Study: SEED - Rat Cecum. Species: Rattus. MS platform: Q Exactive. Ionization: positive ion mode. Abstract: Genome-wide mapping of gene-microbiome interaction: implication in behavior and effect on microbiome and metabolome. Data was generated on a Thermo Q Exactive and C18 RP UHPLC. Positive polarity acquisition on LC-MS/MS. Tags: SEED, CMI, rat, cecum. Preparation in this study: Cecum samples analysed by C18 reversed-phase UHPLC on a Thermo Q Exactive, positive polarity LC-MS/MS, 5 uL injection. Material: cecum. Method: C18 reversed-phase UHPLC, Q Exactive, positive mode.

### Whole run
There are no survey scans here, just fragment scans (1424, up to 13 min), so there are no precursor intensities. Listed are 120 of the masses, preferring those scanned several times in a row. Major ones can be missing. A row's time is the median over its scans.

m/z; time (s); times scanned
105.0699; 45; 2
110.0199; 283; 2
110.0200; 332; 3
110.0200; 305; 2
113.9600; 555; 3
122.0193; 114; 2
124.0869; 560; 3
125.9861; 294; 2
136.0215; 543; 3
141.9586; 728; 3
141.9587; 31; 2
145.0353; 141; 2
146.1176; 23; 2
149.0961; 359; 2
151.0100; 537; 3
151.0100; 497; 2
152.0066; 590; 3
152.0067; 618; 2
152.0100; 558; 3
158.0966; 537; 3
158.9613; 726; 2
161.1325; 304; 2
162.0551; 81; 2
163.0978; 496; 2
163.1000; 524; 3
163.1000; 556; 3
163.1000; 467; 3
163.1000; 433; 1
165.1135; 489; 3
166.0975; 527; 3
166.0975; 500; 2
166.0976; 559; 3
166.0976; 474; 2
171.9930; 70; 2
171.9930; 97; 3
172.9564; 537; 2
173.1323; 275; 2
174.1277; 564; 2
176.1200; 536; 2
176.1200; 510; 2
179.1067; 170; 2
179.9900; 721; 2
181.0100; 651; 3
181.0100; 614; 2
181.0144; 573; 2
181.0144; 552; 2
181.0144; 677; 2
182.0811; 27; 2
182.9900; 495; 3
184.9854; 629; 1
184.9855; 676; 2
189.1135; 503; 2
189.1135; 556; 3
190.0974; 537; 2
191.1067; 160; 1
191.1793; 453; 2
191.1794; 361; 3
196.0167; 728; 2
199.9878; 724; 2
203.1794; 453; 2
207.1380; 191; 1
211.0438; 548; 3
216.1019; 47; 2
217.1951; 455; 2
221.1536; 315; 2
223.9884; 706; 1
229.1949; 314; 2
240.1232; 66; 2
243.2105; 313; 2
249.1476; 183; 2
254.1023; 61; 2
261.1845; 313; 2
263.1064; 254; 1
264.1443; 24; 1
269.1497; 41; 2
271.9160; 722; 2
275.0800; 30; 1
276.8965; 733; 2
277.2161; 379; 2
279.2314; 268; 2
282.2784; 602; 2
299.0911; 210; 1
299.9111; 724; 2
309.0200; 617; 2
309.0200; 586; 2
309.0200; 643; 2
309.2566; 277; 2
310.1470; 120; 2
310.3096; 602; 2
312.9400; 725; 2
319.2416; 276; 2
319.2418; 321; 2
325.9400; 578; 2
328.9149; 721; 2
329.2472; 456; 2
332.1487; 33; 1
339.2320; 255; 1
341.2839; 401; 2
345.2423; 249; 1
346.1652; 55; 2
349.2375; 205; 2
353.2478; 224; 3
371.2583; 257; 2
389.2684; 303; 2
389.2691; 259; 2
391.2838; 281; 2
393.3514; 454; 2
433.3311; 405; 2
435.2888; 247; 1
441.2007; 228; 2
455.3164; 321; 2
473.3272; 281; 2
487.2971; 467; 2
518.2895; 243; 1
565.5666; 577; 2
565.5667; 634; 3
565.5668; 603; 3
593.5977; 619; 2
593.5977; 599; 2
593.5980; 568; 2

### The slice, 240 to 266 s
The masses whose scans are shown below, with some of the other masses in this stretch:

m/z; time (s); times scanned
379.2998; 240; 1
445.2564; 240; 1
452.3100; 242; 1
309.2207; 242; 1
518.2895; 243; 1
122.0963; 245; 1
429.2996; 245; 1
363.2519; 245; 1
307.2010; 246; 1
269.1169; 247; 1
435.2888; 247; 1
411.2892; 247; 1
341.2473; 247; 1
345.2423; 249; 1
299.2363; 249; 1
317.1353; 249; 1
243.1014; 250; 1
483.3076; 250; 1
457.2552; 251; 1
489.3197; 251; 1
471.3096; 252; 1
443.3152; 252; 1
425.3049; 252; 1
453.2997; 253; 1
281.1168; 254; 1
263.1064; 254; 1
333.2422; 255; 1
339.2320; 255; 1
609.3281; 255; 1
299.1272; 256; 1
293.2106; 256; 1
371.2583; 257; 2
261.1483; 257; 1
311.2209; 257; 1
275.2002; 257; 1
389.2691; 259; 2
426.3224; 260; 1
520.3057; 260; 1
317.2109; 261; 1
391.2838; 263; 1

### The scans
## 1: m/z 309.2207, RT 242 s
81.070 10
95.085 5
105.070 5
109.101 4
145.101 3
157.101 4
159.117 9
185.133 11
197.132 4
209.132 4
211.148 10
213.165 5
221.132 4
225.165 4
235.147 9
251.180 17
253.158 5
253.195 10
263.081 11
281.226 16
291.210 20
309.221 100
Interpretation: The ion is C22H29O+. Estimated probability 0.97.
Peaks:
  m/z 81.070 C6H9+
  m/z 95.085 C7H11+
  m/z 105.070 C8H9+
  m/z 109.101 C8H13+
  m/z 145.101 C11H13+
  m/z 157.101 C12H13+
  m/z 159.117 C12H15+
  m/z 185.133 C14H17+
  m/z 197.132 C15H17+
  m/z 209.132 C16H17+
  m/z 211.148 C16H19+
  m/z 221.132 C17H17+
  m/z 235.147 C18H19+
  m/z 251.180 C19H23+
  m/z 253.158 C18H21O+
  m/z 253.195 C19H25+
  m/z 281.226 C21H29+
  m/z 291.210 C22H27+
  m/z 309.221 C22H29O+ precursor

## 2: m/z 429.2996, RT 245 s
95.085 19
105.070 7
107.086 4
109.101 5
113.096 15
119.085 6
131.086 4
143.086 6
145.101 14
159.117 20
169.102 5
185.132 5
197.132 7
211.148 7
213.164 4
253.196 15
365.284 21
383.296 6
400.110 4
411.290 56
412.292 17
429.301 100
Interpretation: The ion is C27H41O4+. Estimated probability 1.00. Likely class: Steroids and steroid derivatives.
Peaks:
  m/z 95.085 C7H11+
  m/z 105.070 C8H9+
  m/z 107.086 C8H11+
  m/z 109.101 C8H13+
  m/z 113.096 C7H13O+
  m/z 119.085 C9H11+
  m/z 131.086 C10H11+
  m/z 143.086 C11H11+
  m/z 145.101 C11H13+
  m/z 159.117 C12H15+
  m/z 169.102 C13H13+
  m/z 185.132 C14H17+
  m/z 197.132 C15H17+
  m/z 211.148 C16H19+
  m/z 213.164 C16H21+
  m/z 365.284 C26H37O+
  m/z 411.290 C27H39O3+
  m/z 429.301 C27H41O4+ precursor

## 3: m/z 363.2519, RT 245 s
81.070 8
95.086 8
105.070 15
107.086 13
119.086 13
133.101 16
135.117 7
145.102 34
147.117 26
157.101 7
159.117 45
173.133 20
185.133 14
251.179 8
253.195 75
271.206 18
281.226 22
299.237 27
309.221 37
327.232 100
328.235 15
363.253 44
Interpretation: C22H35O4+; most likely C22H34O4 as [M+H]+. No structure assigned. Estimated probability 0.84. Likely class: Steroids and steroid derivatives.
Peaks:
  m/z 81.070 C6H9+
  m/z 95.086 C7H11+
  m/z 105.070 C8H9+
  m/z 107.086 C8H11+
  m/z 119.086 C9H11+
  m/z 133.101 C10H13+
  m/z 135.117 C10H15+
  m/z 145.102 C11H13+
  m/z 147.117 C11H15+
  m/z 157.101 C12H13+
  m/z 159.117 C12H15+
  m/z 173.133 C13H17+
  m/z 185.133 C14H17+
  m/z 251.179 C19H23+
  m/z 253.195 C19H25+
  m/z 271.206 C19H27O+
  m/z 281.226 C21H29+
  m/z 299.237 C21H31O+
  m/z 309.221 C22H29O+
  m/z 327.232 C22H31O2+
  m/z 363.253 C22H35O4+ precursor
Structure candidates, most likely first:
  Dinorhyocholic acid, CC(C(=O)O)C1CCC2C3C(O)C(O)C4CC(O)CCC4(C)C3CCC12C as [M+H-H2O]+: 12%
  CC1C(=O)OC2CC3C4CCC5CC(O)C(O)CC5(C)C4CCC3(C)C21 as [M+H]+: 9%
  CC(C(=O)O)C1CCC2C3CCC4CC(O)CCC4(C)C3C(=O)CC12C as [M+H]+: 8%
  Dinoravicholic acid, CC(C(=O)O)C1C(O)CC2C3C(O)CC4CC(O)CCC4(C)C3CCC21C as [M+H-H2O]+: 7%
  other: 64%

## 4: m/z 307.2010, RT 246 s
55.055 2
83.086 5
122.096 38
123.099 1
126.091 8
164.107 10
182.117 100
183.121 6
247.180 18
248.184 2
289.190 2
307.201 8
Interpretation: Tentative composition C17H27N2O3+. Estimated probability 0.51.
Peaks:
  m/z 83.086 C6H11+
  m/z 122.096 C8H12N+
  m/z 126.091 C7H12NO+
  m/z 164.107 C10H14NO+
  m/z 182.117 C10H16NO2+
  m/z 247.180 C15H23N2O+
  m/z 307.201 C17H27N2O3+ precursor

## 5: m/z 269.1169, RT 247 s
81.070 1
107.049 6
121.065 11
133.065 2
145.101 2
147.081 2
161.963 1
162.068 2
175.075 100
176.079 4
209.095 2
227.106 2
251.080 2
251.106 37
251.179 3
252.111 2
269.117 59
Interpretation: The ion is C17H17O3+. Estimated probability 1.00.
Peaks:
  m/z 107.049 C7H7O+
  m/z 121.065 C8H9O+
  m/z 175.075 C11H11O2+
  m/z 251.106 C17H15O2+
  m/z 269.117 C17H17O3+ precursor

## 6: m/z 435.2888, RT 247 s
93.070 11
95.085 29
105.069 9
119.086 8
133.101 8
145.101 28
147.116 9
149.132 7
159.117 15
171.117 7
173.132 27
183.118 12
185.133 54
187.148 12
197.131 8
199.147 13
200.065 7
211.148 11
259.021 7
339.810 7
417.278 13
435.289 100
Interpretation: The ion is C29H39O3+. Estimated probability 0.99.
Peaks:
  m/z 93.070 C7H9+
  m/z 95.085 C7H11+
  m/z 105.069 C8H9+
  m/z 119.086 C9H11+
  m/z 133.101 C10H13+
  m/z 145.101 C11H13+
  m/z 147.116 C11H15+
  m/z 149.132 C11H17+
  m/z 159.117 C12H15+
  m/z 171.117 C13H15+
  m/z 173.132 C13H17+
  m/z 185.133 C14H17+
  m/z 187.148 C14H19+
  m/z 199.147 C15H19+
  m/z 211.148 C16H19+
  m/z 417.278 C29H37O2+
  m/z 435.289 C29H39O3+ precursor

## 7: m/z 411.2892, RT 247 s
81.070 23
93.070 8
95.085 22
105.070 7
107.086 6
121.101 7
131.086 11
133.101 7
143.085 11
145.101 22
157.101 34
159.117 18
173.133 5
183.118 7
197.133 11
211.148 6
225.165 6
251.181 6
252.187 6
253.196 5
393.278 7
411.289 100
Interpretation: The ion is C27H39O3+. Estimated probability 1.00.
Peaks:
  m/z 81.070 C6H9+
  m/z 93.070 C7H9+
  m/z 95.085 C7H11+
  m/z 105.070 C8H9+
  m/z 107.086 C8H11+
  m/z 121.101 C9H13+
  m/z 131.086 C10H11+
  m/z 133.101 C10H13+
  m/z 143.085 C11H11+
  m/z 145.101 C11H13+
  m/z 157.101 C12H13+
  m/z 159.117 C12H15+
  m/z 173.133 C13H17+
  m/z 197.133 C15H17+
  m/z 211.148 C16H19+
  m/z 252.187 C19H24+•
  m/z 253.196 C19H25+
  m/z 393.278 C27H37O2+
  m/z 411.289 C27H39O3+ precursor

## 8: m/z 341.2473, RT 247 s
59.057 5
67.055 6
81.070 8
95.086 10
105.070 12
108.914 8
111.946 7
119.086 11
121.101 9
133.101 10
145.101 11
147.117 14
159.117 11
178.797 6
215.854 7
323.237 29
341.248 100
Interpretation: The ion is C23H33O2+. Estimated probability 0.99.
Peaks:
  m/z 67.055 C5H7+
  m/z 81.070 C6H9+
  m/z 95.086 C7H11+
  m/z 105.070 C8H9+
  m/z 119.086 C9H11+
  m/z 121.101 C9H13+
  m/z 133.101 C10H13+
  m/z 145.101 C11H13+
  m/z 147.117 C11H15+
  m/z 159.117 C12H15+
  m/z 323.237 C23H31O+
  m/z 341.248 C23H33O2+ precursor

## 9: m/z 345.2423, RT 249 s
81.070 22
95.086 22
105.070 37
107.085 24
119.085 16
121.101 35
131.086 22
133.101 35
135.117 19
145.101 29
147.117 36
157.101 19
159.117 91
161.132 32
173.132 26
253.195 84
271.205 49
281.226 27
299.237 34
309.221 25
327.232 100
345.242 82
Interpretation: Elutes with scan 3, and together they fit one molecule, C22H34O4, as [M+H]+ there and [M+H-H2O]+ here. The ion is then C22H33O3+.
Peaks:
  m/z 81.070 C6H9+
  m/z 95.086 C7H11+
  m/z 105.070 C8H9+
  m/z 107.085 C8H11+
  m/z 119.085 C9H11+
  m/z 121.101 C9H13+
  m/z 131.086 C10H11+
  m/z 133.101 C10H13+
  m/z 135.117 C10H15+
  m/z 145.101 C11H13+
  m/z 147.117 C11H15+
  m/z 157.101 C12H13+
  m/z 159.117 C12H15+
  m/z 161.132 C12H17+
  m/z 173.132 C13H17+
  m/z 253.195 C19H25+
  m/z 271.205 C19H27O+
  m/z 281.226 C21H29+
  m/z 299.237 C21H31O+
  m/z 309.221 C22H29O+
  m/z 327.232 C22H31O2+
  m/z 345.242 C22H33O3+ precursor

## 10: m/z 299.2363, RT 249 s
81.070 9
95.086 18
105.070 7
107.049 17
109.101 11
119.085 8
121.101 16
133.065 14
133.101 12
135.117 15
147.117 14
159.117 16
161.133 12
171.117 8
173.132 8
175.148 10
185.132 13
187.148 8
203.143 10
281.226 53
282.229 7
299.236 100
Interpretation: The ion is C21H31O+. Estimated probability 1.00.
Peaks:
  m/z 81.070 C6H9+
  m/z 95.086 C7H11+
  m/z 105.070 C8H9+
  m/z 107.049 C7H7O+
  m/z 109.101 C8H13+
  m/z 119.085 C9H11+
  m/z 121.101 C9H13+
  m/z 133.065 C9H9O+
  m/z 133.101 C10H13+
  m/z 135.117 C10H15+
  m/z 147.117 C11H15+
  m/z 159.117 C12H15+
  m/z 161.133 C12H17+
  m/z 171.117 C13H15+
  m/z 173.132 C13H17+
  m/z 175.148 C13H19+
  m/z 185.132 C14H17+
  m/z 187.148 C14H19+
  m/z 203.143 C14H19O+
  m/z 281.226 C21H29+
  m/z 299.236 C21H31O+ precursor

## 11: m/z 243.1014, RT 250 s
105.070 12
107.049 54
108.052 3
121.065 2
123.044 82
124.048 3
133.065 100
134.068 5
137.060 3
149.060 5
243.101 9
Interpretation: Equol, C15H14O3, [M+H]+, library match (level 2). SMILES c1cc(O)ccc1C1COc2cc(O)ccc2C1.
Peaks:
  m/z 105.070 C8H9+
  m/z 107.049 C7H7O+ hydroxybenzyl
  m/z 121.065 C8H9O+
  m/z 123.044 C7H7O2+
  m/z 133.065 C9H9O+
  m/z 137.060 C8H9O2+
  m/z 149.060 C9H9O2+ (piece *C1COc2cc(O)ccc2C1)
  m/z 243.101 C15H15O3+ precursor

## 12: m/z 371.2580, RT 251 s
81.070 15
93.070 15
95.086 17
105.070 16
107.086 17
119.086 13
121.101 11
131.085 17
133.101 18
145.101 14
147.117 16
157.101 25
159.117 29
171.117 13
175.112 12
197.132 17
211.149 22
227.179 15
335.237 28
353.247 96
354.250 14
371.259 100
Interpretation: The ion is C24H35O3+. Estimated probability 1.00. Likely class: Steroids and steroid derivatives.
Peaks:
  m/z 81.070 C6H9+
  m/z 93.070 C7H9+
  m/z 95.086 C7H11+
  m/z 105.070 C8H9+
  m/z 107.086 C8H11+
  m/z 119.086 C9H11+
  m/z 121.101 C9H13+
  m/z 131.085 C10H11+
  m/z 133.101 C10H13+
  m/z 145.101 C11H13+
  m/z 147.117 C11H15+
  m/z 157.101 C12H13+
  m/z 159.117 C12H15+
  m/z 171.117 C13H15+
  m/z 175.112 C12H15O+
  m/z 197.132 C15H17+
  m/z 211.149 C16H19+
  m/z 227.179 C17H23+
  m/z 335.237 C24H31O+
  m/z 353.247 C24H33O2+
  m/z 371.259 C24H35O3+ precursor

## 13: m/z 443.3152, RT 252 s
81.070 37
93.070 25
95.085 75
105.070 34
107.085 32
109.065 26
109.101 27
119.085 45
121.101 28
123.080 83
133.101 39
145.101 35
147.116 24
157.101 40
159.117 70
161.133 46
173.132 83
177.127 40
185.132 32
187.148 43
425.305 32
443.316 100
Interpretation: The ion is C28H43O4+. Estimated probability 1.00.
Peaks:
  m/z 81.070 C6H9+
  m/z 93.070 C7H9+
  m/z 95.085 C7H11+
  m/z 105.070 C8H9+
  m/z 107.085 C8H11+
  m/z 109.065 C7H9O+
  m/z 109.101 C8H13+
  m/z 119.085 C9H11+
  m/z 121.101 C9H13+
  m/z 123.080 C8H11O+
  m/z 133.101 C10H13+
  m/z 145.101 C11H13+
  m/z 147.116 C11H15+
  m/z 157.101 C12H13+
  m/z 159.117 C12H15+
  m/z 161.133 C12H17+
  m/z 173.132 C13H17+
  m/z 177.127 C12H17O+
  m/z 185.132 C14H17+
  m/z 187.148 C14H19+
  m/z 425.305 C28H41O3+
  m/z 443.316 C28H43O4+ precursor

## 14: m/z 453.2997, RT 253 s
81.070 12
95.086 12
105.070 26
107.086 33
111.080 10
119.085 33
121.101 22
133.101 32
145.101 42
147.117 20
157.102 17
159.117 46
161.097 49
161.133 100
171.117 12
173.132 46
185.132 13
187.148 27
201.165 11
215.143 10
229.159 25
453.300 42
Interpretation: The ion is C29H41O4+. Estimated probability 0.92.
Peaks:
  m/z 81.070 C6H9+
  m/z 95.086 C7H11+
  m/z 105.070 C8H9+
  m/z 107.086 C8H11+
  m/z 111.080 C7H11O+
  m/z 119.085 C9H11+
  m/z 121.101 C9H13+
  m/z 133.101 C10H13+
  m/z 145.101 C11H13+
  m/z 147.117 C11H15+
  m/z 157.102 C12H13+
  m/z 159.117 C12H15+
  m/z 161.097 C11H13O+
  m/z 161.133 C12H17+
  m/z 171.117 C13H15+
  m/z 173.132 C13H17+
  m/z 185.132 C14H17+
  m/z 187.148 C14H19+
  m/z 201.165 C15H21+
  m/z 215.143 C15H19O+
  m/z 229.159 C16H21O+
  m/z 453.300 C29H41O4+ precursor

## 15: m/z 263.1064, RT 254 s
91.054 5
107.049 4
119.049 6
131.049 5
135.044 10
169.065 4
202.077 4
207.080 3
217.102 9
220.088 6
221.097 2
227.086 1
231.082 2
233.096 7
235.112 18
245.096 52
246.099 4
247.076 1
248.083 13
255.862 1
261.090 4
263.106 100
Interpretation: The ion is C18H15O2+. Estimated probability 1.00.
Peaks:
  m/z 91.054 C7H7+
  m/z 107.049 C7H7O+
  m/z 119.049 C8H7O+
  m/z 131.049 C9H7O+
  m/z 135.044 C8H7O2+
  m/z 169.065 C12H9O+
  m/z 207.080 C15H11O+
  m/z 217.102 C17H13+
  m/z 220.088 C16H12O+•
  m/z 233.096 C17H13O+
  m/z 235.112 C17H15O+
  m/z 245.096 C18H13O+
  m/z 248.083 C17H12O2+•
  m/z 263.106 C18H15O2+ precursor

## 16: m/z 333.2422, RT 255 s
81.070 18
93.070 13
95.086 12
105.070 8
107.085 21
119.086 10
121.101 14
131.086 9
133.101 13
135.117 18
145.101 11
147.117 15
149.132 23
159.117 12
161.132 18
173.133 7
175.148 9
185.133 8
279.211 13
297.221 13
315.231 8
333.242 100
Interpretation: C21H33O3+; most likely C21H32O3 as [M+H]+. No structure assigned. Estimated probability 0.94. Likely class: Steroids and steroid derivatives.
Peaks:
  m/z 81.070 C6H9+
  m/z 93.070 C7H9+
  m/z 95.086 C7H11+
  m/z 105.070 C8H9+
  m/z 107.085 C8H11+
  m/z 119.086 C9H11+
  m/z 121.101 C9H13+
  m/z 131.086 C10H11+
  m/z 133.101 C10H13+
  m/z 135.117 C10H15+
  m/z 145.101 C11H13+
  m/z 147.117 C11H15+
  m/z 149.132 C11H17+
  m/z 159.117 C12H15+
  m/z 161.132 C12H17+
  m/z 173.133 C13H17+
  m/z 175.148 C13H19+
  m/z 185.133 C14H17+
  m/z 279.211 C21H27+
  m/z 297.221 C21H29O+
  m/z 315.231 C21H31O2+
  m/z 333.242 C21H33O3+ precursor
Structure candidates for C21H32O3 [M+H]+, most likely first:
  CC12CCC(O)CC1CCC1C2CCC2(C)C(=CC=O)CCC12O: 9%
  CC12CCC3C(CCC4CC(O)CCC43C)C1CC=C2C(=O)CO (in silico): 7%
  CC(=O)C1=CC(O)C2C3CCC4CC(O)CCC4(C)C3CCC12C: 6%
  Alfaxalone, CC(=O)C1CCC2C3CCC4CC(O)CCC4(C)C3C(=O)CC12C: 6%
  CC(=O)C12OC1CC1C3CCC4CC(O)CCC4(C)C3CCC12C: 3%
  other: 69%

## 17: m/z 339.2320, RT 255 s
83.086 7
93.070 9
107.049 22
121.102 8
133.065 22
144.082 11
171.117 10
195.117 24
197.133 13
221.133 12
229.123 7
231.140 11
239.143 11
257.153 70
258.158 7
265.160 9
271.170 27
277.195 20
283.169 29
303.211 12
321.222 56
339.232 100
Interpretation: Tentative composition C23H31O2+. Estimated probability 0.81.
Peaks:
  m/z 83.086 C6H11+
  m/z 93.070 C7H9+
  m/z 107.049 C7H7O+
  m/z 121.102 C9H13+
  m/z 133.065 C9H9O+
  m/z 171.117 C13H15+
  m/z 195.117 C15H15+
  m/z 197.133 C15H17+
  m/z 221.133 C17H17+
  m/z 239.143 C17H19O+
  m/z 257.153 C17H21O2+
  m/z 271.170 C18H23O2+
  m/z 277.195 C21H25+
  m/z 283.169 C19H23O2+
  m/z 303.211 C23H27+
  m/z 321.222 C23H29O+
  m/z 339.232 C23H31O2+ precursor

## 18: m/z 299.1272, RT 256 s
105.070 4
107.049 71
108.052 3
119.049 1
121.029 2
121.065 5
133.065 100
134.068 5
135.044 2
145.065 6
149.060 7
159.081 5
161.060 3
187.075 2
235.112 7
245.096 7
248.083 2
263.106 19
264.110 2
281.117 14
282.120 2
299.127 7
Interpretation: Level 2: Enterolactone | C18H18O4 | [M+H]+ | C1OC(=O)C(Cc2cccc(O)c2)C1Cc1cccc(O)c1.
Peaks:
  m/z 105.070 C8H9+
  m/z 107.049 C7H7O+ (piece *Cc1cccc(O)c1)
  m/z 119.049 C8H7O+
  m/z 121.029 C7H5O2+
  m/z 121.065 C8H9O+
  m/z 133.065 C9H9O+
  m/z 135.044 C8H7O2+
  m/z 145.065 C10H9O+
  m/z 149.060 C9H9O2+
  m/z 159.081 C11H11O+
  m/z 161.060 C10H9O2+
  m/z 187.075 C12H11O2+
  m/z 235.112 C17H15O+
  m/z 245.096 C18H13O+
  m/z 263.106 C18H15O2+
  m/z 281.117 C18H17O3+
  m/z 299.127 C18H19O4+ precursor

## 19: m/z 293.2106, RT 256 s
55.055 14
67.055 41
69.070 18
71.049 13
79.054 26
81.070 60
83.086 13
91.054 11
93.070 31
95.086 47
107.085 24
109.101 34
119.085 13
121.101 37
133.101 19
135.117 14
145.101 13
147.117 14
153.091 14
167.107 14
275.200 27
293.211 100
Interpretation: The ion is C18H29O3+. Estimated probability 1.00.
Peaks:
  m/z 55.055 C4H7+
  m/z 67.055 C5H7+
  m/z 69.070 C5H9+
  m/z 71.049 C4H7O+
  m/z 79.054 C6H7+
  m/z 81.070 C6H9+
  m/z 83.086 C6H11+
  m/z 91.054 C7H7+
  m/z 93.070 C7H9+
  m/z 95.086 C7H11+
  m/z 107.085 C8H11+
  m/z 109.101 C8H13+
  m/z 119.085 C9H11+
  m/z 121.101 C9H13+
  m/z 133.101 C10H13+
  m/z 135.117 C10H15+
  m/z 145.101 C11H13+
  m/z 147.117 C11H15+
  m/z 153.091 C9H13O2+
  m/z 167.107 C10H15O2+
  m/z 275.200 C18H27O2+
  m/z 293.211 C18H29O3+ precursor

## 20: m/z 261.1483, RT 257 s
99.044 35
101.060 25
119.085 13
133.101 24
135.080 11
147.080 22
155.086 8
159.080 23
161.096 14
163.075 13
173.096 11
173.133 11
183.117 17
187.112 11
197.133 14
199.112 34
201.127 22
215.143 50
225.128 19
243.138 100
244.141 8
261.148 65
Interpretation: C16H21O3+; most likely C16H20O3 as [M+H]+. No structure assigned. Estimated probability 0.81.
Peaks:
  m/z 99.044 C5H7O2+
  m/z 101.060 C5H9O2+
  m/z 119.085 C9H11+
  m/z 133.101 C10H13+
  m/z 135.080 C9H11O+
  m/z 147.080 C10H11O+
  m/z 155.086 C12H11+
  m/z 159.080 C11H11O+
  m/z 161.096 C11H13O+
  m/z 163.075 C10H11O2+
  m/z 173.096 C12H13O+
  m/z 173.133 C13H17+
  m/z 183.117 C14H15+
  m/z 187.112 C13H15O+
  m/z 197.133 C15H17+
  m/z 199.112 C14H15O+
  m/z 201.127 C14H17O+
  m/z 215.143 C15H19O+
  m/z 225.128 C16H17O+
  m/z 243.138 C16H19O2+
  m/z 261.148 C16H21O3+ precursor
Structure candidates, most likely first:
  CC(O)C=CC1C=CC(=O)C1=CCCCCCC(=O)O as [M+H-H2O]+: 7%
  CC=CCC1C=CC(=O)C1=CCC1CCCC(=O)O1 as [M+H]+: 5%
  other: 88%

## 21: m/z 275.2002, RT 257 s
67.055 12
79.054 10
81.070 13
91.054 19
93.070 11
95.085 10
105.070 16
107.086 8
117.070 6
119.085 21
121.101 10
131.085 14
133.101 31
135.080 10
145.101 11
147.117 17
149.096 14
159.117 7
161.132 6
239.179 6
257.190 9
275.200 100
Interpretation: The ion is C18H27O2+. Estimated probability 1.00. Likely class: Fatty Acyls. Possibly formed in the source.
Peaks:
  m/z 67.055 C5H7+
  m/z 79.054 C6H7+
  m/z 81.070 C6H9+
  m/z 91.054 C7H7+
  m/z 93.070 C7H9+
  m/z 95.085 C7H11+
  m/z 105.070 C8H9+
  m/z 107.086 C8H11+
  m/z 117.070 C9H9+
  m/z 119.085 C9H11+
  m/z 121.101 C9H13+
  m/z 131.085 C10H11+
  m/z 133.101 C10H13+
  m/z 135.080 C9H11O+
  m/z 145.101 C11H13+
  m/z 147.117 C11H15+
  m/z 149.096 C10H13O+
  m/z 159.117 C12H15+
  m/z 161.132 C12H17+
  m/z 239.179 C18H23+
  m/z 257.190 C18H25O+
  m/z 275.200 C18H27O2+ precursor

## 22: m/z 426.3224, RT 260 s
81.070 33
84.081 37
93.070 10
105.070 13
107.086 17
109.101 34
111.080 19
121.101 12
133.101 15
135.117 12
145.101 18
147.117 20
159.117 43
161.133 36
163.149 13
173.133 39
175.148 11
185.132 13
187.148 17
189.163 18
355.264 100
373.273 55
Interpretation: Tentative composition C24H44NO5+. Estimated probability 0.89. Likely class: Steroids and steroid derivatives.
Peaks:
  m/z 81.070 C6H9+
  m/z 93.070 C7H9+
  m/z 105.070 C8H9+
  m/z 107.086 C8H11+
  m/z 109.101 C8H13+
  m/z 111.080 C7H11O+
  m/z 121.101 C9H13+
  m/z 133.101 C10H13+
  m/z 135.117 C10H15+
  m/z 145.101 C11H13+
  m/z 147.117 C11H15+
  m/z 159.117 C12H15+
  m/z 161.133 C12H17+
  m/z 163.149 C12H19+
  m/z 173.133 C13H17+
  m/z 175.148 C13H19+
  m/z 185.132 C14H17+
  m/z 187.148 C14H19+
  m/z 189.163 C14H21+
  m/z 355.264 C24H35O2+
  m/z 373.273 C24H37O3+

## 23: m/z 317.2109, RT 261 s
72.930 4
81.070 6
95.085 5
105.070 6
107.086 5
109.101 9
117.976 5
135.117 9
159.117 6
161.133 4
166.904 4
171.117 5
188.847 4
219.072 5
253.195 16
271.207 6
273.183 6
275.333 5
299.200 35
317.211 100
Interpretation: The ion is C20H29O3+. Estimated probability 1.00.
Peaks:
  m/z 81.070 C6H9+
  m/z 95.085 C7H11+
  m/z 105.070 C8H9+
  m/z 107.086 C8H11+
  m/z 109.101 C8H13+
  m/z 135.117 C10H15+
  m/z 159.117 C12H15+
  m/z 161.133 C12H17+
  m/z 171.117 C13H15+
  m/z 253.195 C19H25+
  m/z 299.200 C20H27O2+
  m/z 317.211 C20H29O3+ precursor

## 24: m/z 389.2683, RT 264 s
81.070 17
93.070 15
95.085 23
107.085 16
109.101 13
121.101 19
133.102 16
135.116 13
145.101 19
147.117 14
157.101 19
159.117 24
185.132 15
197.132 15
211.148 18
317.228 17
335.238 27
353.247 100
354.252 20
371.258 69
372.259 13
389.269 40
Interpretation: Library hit: 3alpha,6beta,7beta,12alpha-Tetrahydroxy-5beta-cholan-24-oic Acid; C24H40O6; [M+H-2H2O]+; OC(=O)CCC(C)C1CCC2C3C(O)C(O)C4CC(O)CCC4(C)C3CC(O)C12C.
Peaks:
  m/z 95.085 C7H11+
  m/z 107.085 C8H11+
  m/z 121.101 C9H13+
  m/z 133.102 C10H13+
  m/z 135.116 C10H15+
  m/z 145.101 C11H13+
  m/z 147.117 C11H15+
  m/z 157.101 C12H13+
  m/z 159.117 C12H15+
  m/z 185.132 C14H17+
  m/z 197.132 C15H17+
  m/z 211.148 C16H19+
  m/z 335.238 C24H31O+
  m/z 353.247 C24H33O2+
  m/z 371.258 C24H35O3+
  m/z 389.269 C24H37O4+ precursor

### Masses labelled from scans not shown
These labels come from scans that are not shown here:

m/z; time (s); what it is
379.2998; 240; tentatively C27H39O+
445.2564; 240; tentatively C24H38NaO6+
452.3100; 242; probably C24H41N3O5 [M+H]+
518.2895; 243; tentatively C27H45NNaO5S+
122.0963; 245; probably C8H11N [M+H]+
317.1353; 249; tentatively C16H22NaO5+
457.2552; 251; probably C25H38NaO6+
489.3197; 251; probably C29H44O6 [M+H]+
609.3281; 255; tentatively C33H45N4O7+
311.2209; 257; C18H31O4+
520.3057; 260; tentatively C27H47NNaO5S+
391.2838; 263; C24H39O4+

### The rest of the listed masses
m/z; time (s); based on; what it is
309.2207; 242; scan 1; C22H29O+
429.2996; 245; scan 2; C27H41O4+
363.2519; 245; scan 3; probably C22H34O4 [M+H]+
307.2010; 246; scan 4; tentatively C17H27N2O3+
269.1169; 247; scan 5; C17H17O3+
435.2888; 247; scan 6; C29H39O3+
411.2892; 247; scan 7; C27H39O3+
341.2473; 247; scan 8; C23H33O2+
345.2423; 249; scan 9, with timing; probably [M+H-H2O]+ of the molecule that gives 363.2519 (C22H34O4)
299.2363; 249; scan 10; C21H31O+
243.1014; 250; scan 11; putatively Equol, C15H14O3 [M+H]+
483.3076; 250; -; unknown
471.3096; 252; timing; probably [M+H-H2O]+ of the molecule that gives 489.3197 (C29H44O6)
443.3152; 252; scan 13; C28H43O4+
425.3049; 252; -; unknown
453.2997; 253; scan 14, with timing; probably [M+H-2H2O]+ of the molecule that gives 489.3197 (C29H44O6)
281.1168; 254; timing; probably [M+H-H2O]+ of the molecule that gives 299.1272 (putatively Enterolactone)
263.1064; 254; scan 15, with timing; probably [M+H-2H2O]+ of the molecule that gives 299.1272 (putatively Enterolactone)
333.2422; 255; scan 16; probably C21H32O3 [M+H]+
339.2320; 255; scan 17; tentatively C23H31O2+
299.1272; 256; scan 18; putatively Enterolactone, C18H18O4 [M+H]+
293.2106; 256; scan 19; C18H29O3+
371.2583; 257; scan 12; C24H35O3+
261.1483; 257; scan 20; probably C16H20O3 [M+H]+
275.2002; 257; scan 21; C18H27O2+
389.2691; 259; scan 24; putatively 3alpha,6beta,7beta,12alpha-Tetrahydroxy-5beta-cholan-24-oic Acid, C24H40O6 [M+H-2H2O]+
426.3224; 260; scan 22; tentatively C24H44NO5+
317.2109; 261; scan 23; C20H29O3+

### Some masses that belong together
- At 245 s, 2 masses probably come from one molecule, C22H34O4: 363.2519 [M+H]+ and 345.2423 [M+H-H2O]+.
- At 251 s, 3 masses probably come from one molecule, C29H44O6: 489.3197 [M+H]+, 471.3096 [M+H-H2O]+ and 453.2997 [M+H-2H2O]+.
- At 256 s, 3 masses probably come from one molecule, putatively Enterolactone (C18H18O4): 299.1272 [M+H]+, 281.1168 [M+H-H2O]+ and 263.1064 [M+H-2H2O]+.